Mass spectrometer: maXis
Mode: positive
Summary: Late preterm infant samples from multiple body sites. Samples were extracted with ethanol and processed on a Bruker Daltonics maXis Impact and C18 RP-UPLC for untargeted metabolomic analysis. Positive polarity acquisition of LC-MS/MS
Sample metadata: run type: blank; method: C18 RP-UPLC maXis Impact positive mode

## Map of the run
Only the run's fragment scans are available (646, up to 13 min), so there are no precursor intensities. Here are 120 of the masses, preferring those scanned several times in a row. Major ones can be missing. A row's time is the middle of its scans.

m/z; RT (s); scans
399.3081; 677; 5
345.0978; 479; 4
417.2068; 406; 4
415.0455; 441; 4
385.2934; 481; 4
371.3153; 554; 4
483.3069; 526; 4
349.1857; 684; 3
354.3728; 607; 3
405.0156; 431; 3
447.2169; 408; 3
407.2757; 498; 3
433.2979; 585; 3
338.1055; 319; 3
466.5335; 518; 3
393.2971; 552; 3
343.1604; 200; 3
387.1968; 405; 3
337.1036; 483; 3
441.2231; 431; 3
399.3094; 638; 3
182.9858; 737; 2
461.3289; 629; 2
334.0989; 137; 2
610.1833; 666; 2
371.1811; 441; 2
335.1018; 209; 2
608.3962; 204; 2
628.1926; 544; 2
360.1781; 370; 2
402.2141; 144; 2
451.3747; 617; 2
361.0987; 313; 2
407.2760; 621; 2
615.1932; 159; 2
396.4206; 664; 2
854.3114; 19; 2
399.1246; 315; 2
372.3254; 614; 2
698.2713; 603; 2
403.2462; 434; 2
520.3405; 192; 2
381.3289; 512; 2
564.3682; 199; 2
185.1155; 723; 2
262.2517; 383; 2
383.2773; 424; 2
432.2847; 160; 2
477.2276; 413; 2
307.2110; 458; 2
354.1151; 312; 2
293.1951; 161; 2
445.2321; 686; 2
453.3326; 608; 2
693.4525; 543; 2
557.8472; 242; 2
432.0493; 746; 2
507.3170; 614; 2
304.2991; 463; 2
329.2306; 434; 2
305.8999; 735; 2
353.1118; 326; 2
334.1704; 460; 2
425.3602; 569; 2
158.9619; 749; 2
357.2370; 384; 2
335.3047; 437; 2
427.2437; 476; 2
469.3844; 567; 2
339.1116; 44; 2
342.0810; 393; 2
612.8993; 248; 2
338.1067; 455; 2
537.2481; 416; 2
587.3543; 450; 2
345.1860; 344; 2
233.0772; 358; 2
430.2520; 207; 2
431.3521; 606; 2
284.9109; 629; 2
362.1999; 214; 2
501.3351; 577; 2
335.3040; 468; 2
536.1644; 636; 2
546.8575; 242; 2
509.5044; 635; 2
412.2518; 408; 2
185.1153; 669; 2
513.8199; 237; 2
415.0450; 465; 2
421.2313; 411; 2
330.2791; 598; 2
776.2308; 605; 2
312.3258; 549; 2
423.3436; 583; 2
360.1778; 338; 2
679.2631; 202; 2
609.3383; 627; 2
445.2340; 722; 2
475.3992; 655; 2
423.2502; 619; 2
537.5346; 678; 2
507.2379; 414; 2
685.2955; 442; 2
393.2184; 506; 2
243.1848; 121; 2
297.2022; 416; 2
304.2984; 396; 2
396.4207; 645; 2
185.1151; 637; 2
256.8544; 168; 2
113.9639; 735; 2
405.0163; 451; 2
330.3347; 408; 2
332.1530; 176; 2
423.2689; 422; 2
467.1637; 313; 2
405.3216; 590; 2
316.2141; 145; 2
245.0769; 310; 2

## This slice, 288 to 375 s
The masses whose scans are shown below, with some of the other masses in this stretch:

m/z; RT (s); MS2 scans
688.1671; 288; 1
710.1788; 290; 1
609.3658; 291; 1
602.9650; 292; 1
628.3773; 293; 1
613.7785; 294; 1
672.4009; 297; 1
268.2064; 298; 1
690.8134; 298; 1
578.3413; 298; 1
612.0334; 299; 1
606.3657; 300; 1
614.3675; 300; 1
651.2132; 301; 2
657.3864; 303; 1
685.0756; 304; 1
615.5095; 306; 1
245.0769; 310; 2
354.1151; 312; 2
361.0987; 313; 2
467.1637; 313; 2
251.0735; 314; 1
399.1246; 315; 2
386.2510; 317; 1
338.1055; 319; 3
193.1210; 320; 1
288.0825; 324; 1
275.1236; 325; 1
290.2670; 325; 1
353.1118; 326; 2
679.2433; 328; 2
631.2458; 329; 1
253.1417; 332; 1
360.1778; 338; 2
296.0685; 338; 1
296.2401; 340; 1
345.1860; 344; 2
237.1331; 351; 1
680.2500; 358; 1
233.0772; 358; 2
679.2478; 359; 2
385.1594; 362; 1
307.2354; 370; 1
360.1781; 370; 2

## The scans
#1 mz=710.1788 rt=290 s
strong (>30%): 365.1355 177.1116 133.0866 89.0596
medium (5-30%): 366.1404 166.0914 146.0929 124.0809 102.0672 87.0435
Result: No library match. No confident formula. Fragments with one fitting formula: 89.0596 C4H9O2+, 87.0435 C4H7O2+.

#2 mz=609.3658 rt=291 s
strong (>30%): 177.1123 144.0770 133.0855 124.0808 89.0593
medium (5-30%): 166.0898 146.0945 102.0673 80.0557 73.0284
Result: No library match. No confident formula. Fragments with one fitting formula: 89.0593 C4H9O2+, 73.0284 C3H5O2+.

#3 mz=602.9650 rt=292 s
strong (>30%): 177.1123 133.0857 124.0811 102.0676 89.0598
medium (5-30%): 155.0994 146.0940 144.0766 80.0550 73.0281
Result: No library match. No confident formula. Fragments with one fitting formula: 89.0598 C4H9O2+, 73.0281 C3H5O2+.

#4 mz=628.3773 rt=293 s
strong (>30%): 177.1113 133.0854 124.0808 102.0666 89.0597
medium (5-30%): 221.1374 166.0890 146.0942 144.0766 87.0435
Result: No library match. No confident formula. Fragments with one fitting formula: 89.0597 C4H9O2+, 87.0435 C4H7O2+.

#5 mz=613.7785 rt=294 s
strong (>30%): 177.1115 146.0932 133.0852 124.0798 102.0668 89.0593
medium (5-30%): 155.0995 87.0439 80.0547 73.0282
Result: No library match. No confident formula. Fragments with one fitting formula: 89.0593 C4H9O2+, 87.0439 C4H7O2+, 73.0282 C3H5O2+.

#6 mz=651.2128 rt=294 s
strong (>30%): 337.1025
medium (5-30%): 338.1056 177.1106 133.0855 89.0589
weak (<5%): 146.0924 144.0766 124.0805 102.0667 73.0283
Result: Ion formula probably C36H36NaO10+. A better scan would help confirm this. Confidence 0.62.

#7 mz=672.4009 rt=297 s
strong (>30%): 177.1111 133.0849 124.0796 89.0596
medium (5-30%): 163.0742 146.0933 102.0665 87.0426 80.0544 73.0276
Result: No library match. No confident formula. Fragments with one fitting formula: 89.0596 C4H9O2+, 87.0426 C4H7O2+, 73.0276 C3H5O2+.

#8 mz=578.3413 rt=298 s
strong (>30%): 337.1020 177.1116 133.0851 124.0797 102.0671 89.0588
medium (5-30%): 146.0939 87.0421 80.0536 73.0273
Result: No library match. No confident formula. Fragments with one fitting formula: 89.0588 C4H9O2+, 73.0273 C3H5O2+.

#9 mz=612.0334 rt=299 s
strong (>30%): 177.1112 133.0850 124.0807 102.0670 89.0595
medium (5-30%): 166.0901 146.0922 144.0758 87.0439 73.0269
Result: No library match. No confident formula. Fragments with one fitting formula: 89.0595 C4H9O2+, 87.0439 C4H7O2+, 73.0269 C3H5O2+.

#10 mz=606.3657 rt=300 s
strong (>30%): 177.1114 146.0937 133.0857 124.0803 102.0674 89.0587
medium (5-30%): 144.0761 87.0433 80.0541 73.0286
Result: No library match. No confident formula. Fragments with one fitting formula: 89.0587 C4H9O2+, 87.0433 C4H7O2+, 73.0286 C3H5O2+.

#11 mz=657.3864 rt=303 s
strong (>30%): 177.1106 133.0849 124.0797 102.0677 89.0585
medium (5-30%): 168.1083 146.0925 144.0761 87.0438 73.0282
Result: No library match. No confident formula. Fragments with one fitting formula: 89.0585 C4H9O2+, 87.0438 C4H7O2+, 73.0282 C3H5O2+.

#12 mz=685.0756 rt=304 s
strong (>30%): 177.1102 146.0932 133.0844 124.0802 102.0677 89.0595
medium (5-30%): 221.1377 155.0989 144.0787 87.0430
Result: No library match. No confident formula. Fragments with one fitting formula: 89.0595 C4H9O2+, 87.0430 C4H7O2+.

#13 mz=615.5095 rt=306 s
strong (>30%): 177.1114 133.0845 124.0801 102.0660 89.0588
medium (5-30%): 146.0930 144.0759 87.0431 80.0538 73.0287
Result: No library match. No confident formula. Fragments with one fitting formula: 89.0588 C4H9O2+, 87.0431 C4H7O2+, 73.0287 C3H5O2+.

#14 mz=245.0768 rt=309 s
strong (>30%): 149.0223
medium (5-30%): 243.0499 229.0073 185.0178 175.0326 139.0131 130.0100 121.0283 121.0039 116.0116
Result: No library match. Tentative formulas, best first: C9H13N2O6+, score 0.31.

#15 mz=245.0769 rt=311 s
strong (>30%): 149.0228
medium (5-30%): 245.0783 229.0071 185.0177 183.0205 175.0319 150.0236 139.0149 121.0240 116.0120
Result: [M+Na]+ of C12H14O4, probably Diethyl phthalate, CCOC(=O)c1ccccc1C(=O)OCC. Confidence 0.73.
Ranked candidates for C12H14O4 [M+Na]+: Diethyl phthalate, CCOC(=O)c1ccccc1C(=O)OCC: 73%; 3,3-diethoxy-2-benzofuran-1-one, CCOC1(OCC)OC(=O)c2ccccc21: 9%; diethyl benzene-1,4-dicarboxylate, CCOC(=O)c1ccc(C(=O)OCC)cc1: 4%; diethyl (2E,6E)-octa-2,6-dien-4-ynedioate, CCOC(=O)C=CC#CC=CC(=O)OCC: 3%; something else: 11%

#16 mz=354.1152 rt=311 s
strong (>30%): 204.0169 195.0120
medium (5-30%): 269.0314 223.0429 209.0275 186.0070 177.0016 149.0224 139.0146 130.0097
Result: Reads as metal adduct ion. Confidence 0.73.

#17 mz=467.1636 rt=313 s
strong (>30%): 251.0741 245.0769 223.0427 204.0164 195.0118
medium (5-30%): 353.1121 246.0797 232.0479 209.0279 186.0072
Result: Elutes with scan 15, and the two masses fit one molecule, C12H14O4, as [M+Na]+ there and [2M+Na]+ here. Going by this scan only: Reads as metal adduct ion. Confidence 0.59.

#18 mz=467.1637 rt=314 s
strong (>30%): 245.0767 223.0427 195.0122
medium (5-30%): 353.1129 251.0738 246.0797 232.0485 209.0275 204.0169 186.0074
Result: Elutes with scan 15, and together they fit one molecule, C12H14O4, as [M+Na]+ there and [2M+Na]+ here. Going by this scan only: Reads as metal adduct ion. Confidence 0.59.

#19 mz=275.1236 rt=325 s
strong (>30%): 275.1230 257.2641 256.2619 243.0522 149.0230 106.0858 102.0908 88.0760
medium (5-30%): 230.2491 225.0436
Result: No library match. No confident formula. Fragments with one fitting formula: 106.0858 C4H12NO2+, 88.0760 C4H10NO+.

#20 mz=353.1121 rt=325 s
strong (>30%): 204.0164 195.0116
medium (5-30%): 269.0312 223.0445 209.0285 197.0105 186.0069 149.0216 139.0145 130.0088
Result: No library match. Tentative formulas, best first: C11H21N4O7S+, score 0.74. If right, neutral C11H20N4O7S, [M+H]+. If C11H21N4O7S+: assigned ions: 195.0116 C9H7O3S+, 186.0069 C3H8NO6S+, 139.0145 C5H3N2O3+.

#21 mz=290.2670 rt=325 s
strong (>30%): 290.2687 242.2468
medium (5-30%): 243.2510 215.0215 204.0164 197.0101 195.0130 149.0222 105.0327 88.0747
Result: C16H36NO3+; most likely C16H35NO3 as [M+H]+. No structure assigned. A better scan would help confirm this. Confidence 0.74.
Ranked candidates for C16H35NO3 [M+H]+: N,N-bis(2-hydroxyethyl)dodecan-1-amine oxide, CCCCCCCCCCCC[N+]([O-])(CCO)CCO: 38%; something else: 62%
Assigned peaks: m/z 88.0747 C4H10NO+; m/z 242.2468 C15H32NO+ (CH4O2 lost); m/z 290.2687 C16H36NO3+ precursor

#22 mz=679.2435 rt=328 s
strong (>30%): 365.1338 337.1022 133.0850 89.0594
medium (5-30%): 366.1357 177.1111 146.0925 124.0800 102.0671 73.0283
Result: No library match. No confident formula. Fragments with one fitting formula: 89.0594 C4H9O2+, 73.0283 C3H5O2+.

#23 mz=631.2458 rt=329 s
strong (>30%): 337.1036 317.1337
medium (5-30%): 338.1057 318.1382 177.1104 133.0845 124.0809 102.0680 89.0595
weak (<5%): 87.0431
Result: Ion formula probably C36H36N2NaO7+. Another ion of the same compound would help confirm this. Confidence 0.50.
Assigned peaks: m/z 87.0431 C4H7O2+

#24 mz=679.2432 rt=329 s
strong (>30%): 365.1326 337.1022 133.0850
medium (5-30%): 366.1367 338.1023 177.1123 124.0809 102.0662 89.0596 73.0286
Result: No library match. No confident formula. Fragments with one fitting formula: 89.0596 C4H9O2+, 73.0286 C3H5O2+.

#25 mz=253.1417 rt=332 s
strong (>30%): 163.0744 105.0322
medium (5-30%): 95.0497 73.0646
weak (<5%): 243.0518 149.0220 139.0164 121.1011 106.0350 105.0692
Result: C14H21O4+; most likely C14H20O4 as [M+H]+. No structure assigned. Confidence 0.95. Likely class: Benzene and substituted derivatives.
Assigned peaks: m/z 73.0646 C4H9O+; m/z 95.0497 C6H7O+; m/z 105.0322 C7H5O+; m/z 163.0744 C10H11O2+ (C4H10O2 lost)

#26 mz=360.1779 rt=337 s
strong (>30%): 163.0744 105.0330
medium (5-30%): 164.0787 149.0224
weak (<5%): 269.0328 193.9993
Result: Tentatively Di(propylene glycol) dibenzoate, CC(COCC(C)OC(=O)c1ccccc1)OC(=O)c1ccccc1 (C20H22O5, [M+NH4]+). Confidence 0.62. Likely class: Benzene and substituted derivatives.
Ranked candidates for C20H22O5 [M+NH4]+: Di(propylene glycol) dibenzoate, CC(COCC(C)OC(=O)c1ccccc1)OC(=O)c1ccccc1: 62%; 2-(2-benzoyloxypropoxy)propyl benzoate, CC(COC(=O)c1ccccc1)OCC(C)OC(=O)c1ccccc1: 14%; 2-(1-benzoyloxypropan-2-yloxy)propyl benzoate, CC(COC(=O)c1ccccc1)OC(C)COC(=O)c1ccccc1: 6%; 3-(3-benzoyloxypropoxy)propyl benzoate, O=C(OCCCOCCCOC(=O)c1ccccc1)c1ccccc1: 4%; something else: 14%
Assigned peaks: m/z 105.0330 C7H5O+; m/z 149.0224 C8H5O3+; m/z 163.0744 C10H11O2+

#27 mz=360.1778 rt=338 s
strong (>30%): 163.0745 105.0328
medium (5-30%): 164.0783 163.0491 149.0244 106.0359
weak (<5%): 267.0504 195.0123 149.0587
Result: Tentatively Di(propylene glycol) dibenzoate, CC(COCC(C)OC(=O)c1ccccc1)OC(=O)c1ccccc1 (C20H22O5, [M+NH4]+). Confidence 0.62.
Ranked candidates for C20H22O5 [M+NH4]+: Di(propylene glycol) dibenzoate, CC(COCC(C)OC(=O)c1ccccc1)OC(=O)c1ccccc1: 62%; 2-(2-benzoyloxypropoxy)propyl benzoate, CC(COC(=O)c1ccccc1)OCC(C)OC(=O)c1ccccc1: 14%; 2-(1-benzoyloxypropan-2-yloxy)propyl benzoate, CC(COC(=O)c1ccccc1)OC(C)COC(=O)c1ccccc1: 6%; 3-(3-benzoyloxypropoxy)propyl benzoate, O=C(OCCCOCCCOC(=O)c1ccccc1)c1ccccc1: 4%; something else: 14%
Assigned peaks: m/z 105.0328 C7H5O+; m/z 149.0244 C8H5O3+; m/z 163.0745 C10H11O2+

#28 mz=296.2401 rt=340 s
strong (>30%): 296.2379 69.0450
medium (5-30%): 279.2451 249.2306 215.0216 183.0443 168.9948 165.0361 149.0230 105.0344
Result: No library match. No confident formula. Fragments with one fitting formula: 69.0450 C3H5N2+.

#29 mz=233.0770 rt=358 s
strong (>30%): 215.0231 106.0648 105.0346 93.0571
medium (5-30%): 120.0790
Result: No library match. Tentative formulas, best first: C8H13N2O6+, score 0.44.

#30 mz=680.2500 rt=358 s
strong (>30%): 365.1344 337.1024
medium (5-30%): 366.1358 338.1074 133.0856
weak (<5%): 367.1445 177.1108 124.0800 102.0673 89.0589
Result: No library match. Tentative formulas, best first: C39H38NO10+, score 0.16.

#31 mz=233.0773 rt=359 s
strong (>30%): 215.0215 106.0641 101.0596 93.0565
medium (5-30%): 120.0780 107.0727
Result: Tentatively 2-(2-Hydroxyethoxy)ethyl benzoate, O=C(OCCOCCO)c1ccccc1 (C11H14O4, [M+Na]+). Another ion of the same compound would help confirm this. Confidence 0.52.
Assigned peaks: m/z 93.0565 C3H9O3+; m/z 101.0596 C5H9O2+

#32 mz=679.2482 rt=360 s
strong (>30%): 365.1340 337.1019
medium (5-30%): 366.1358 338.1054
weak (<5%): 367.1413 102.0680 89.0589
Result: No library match. No confident formula.

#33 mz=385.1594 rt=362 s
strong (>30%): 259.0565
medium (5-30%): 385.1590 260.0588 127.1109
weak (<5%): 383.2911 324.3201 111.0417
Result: C20H26NaO6+; most likely C20H26O6 as [M+Na]+. No structure assigned. Confidence 0.73.
Assigned peaks: m/z 127.1109 C8H15O+; m/z 259.0565 C12H12NaO5+; m/z 385.1590 C20H26NaO6+ precursor

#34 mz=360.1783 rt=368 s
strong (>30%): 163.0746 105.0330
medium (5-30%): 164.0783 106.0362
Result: Tentatively Di(propylene glycol) dibenzoate, CC(COCC(C)OC(=O)c1ccccc1)OC(=O)c1ccccc1 (C20H22O5, [M+NH4]+). Confidence 0.63. Likely class: Benzene and substituted derivatives.
Ranked candidates for C20H22O5 [M+NH4]+: Di(propylene glycol) dibenzoate, CC(COCC(C)OC(=O)c1ccccc1)OC(=O)c1ccccc1: 63%; 2-(2-benzoyloxypropoxy)propyl benzoate, CC(COC(=O)c1ccccc1)OCC(C)OC(=O)c1ccccc1: 14%; 2-(1-benzoyloxypropan-2-yloxy)propyl benzoate, CC(COC(=O)c1ccccc1)OC(C)COC(=O)c1ccccc1: 6%; 3-(3-benzoyloxypropoxy)propyl benzoate, O=C(OCCCOCCCOC(=O)c1ccccc1)c1ccccc1: 4%; something else: 13%
Assigned peaks: m/z 105.0330 C7H5O+; m/z 163.0746 C10H11O2+

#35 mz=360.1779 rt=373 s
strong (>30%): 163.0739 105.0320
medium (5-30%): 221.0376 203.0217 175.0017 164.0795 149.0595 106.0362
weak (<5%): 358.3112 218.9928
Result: Tentatively Di(propylene glycol) dibenzoate, CC(COCC(C)OC(=O)c1ccccc1)OC(=O)c1ccccc1 (C20H22O5, [M+NH4]+). Confidence 0.62. Likely class: Benzene and substituted derivatives.
Ranked candidates for C20H22O5 [M+NH4]+: Di(propylene glycol) dibenzoate, CC(COCC(C)OC(=O)c1ccccc1)OC(=O)c1ccccc1: 62%; 2-(2-benzoyloxypropoxy)propyl benzoate, CC(COC(=O)c1ccccc1)OCC(C)OC(=O)c1ccccc1: 14%; 2-(1-benzoyloxypropan-2-yloxy)propyl benzoate, CC(COC(=O)c1ccccc1)OC(C)COC(=O)c1ccccc1: 6%; 3-(3-benzoyloxypropoxy)propyl benzoate, O=C(OCCCOCCCOC(=O)c1ccccc1)c1ccccc1: 4%; something else: 14%
Assigned peaks: m/z 105.0320 C7H5O+; m/z 149.0595 C9H9O2+; m/z 163.0739 C10H11O2+

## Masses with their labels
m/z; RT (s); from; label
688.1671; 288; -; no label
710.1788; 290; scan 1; no label
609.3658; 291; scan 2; no label
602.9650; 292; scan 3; no label
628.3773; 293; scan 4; no label
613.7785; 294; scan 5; no label
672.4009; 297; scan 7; no label
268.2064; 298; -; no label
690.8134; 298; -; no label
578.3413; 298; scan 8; no label
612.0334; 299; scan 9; no label
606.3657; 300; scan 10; no label
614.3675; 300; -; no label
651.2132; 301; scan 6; tentatively C36H36NaO10+
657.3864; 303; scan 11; no label
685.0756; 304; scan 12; no label
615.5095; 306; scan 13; no label
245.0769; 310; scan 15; likely Diethyl phthalate, C12H14O4 [M+Na]+, usually a lab contaminant
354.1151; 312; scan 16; probably a metal adduct ion
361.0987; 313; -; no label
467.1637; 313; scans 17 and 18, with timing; probably [2M+Na]+ of the molecule that gives 245.0769 (likely Diethyl phthalate), usually a lab contaminant
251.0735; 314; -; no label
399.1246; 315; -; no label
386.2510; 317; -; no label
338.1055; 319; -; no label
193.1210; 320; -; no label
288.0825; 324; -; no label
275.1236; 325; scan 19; no label
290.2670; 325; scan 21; probably C16H35NO3 [M+H]+
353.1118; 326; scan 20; no label
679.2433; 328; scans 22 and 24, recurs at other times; no label (perhaps background, or a peak's tail)
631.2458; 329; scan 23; tentatively C36H36N2NaO7+
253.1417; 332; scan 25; probably C14H20O4 [M+H]+
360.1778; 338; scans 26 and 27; tentatively Di(propylene glycol) dibenzoate, C20H22O5 [M+NH4]+, usually a lab contaminant
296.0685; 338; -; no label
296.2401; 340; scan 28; no label
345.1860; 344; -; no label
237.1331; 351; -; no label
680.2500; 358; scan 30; no label
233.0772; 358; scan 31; tentatively 2-(2-Hydroxyethoxy)ethyl benzoate, C11H14O4 [M+Na]+, usually a lab contaminant
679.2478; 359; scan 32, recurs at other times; no label (perhaps background, or a peak's tail)
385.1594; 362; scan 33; probably C20H26O6 [M+Na]+
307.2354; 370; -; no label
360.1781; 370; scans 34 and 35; tentatively Di(propylene glycol) dibenzoate, C20H22O5 [M+NH4]+, usually a lab contaminant

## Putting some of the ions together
- At 310 s, 2 masses probably come from one molecule, likely Diethyl phthalate (C12H14O4), usually a lab contaminant: 245.0769 [M+Na]+ and 467.1637 [2M+Na]+.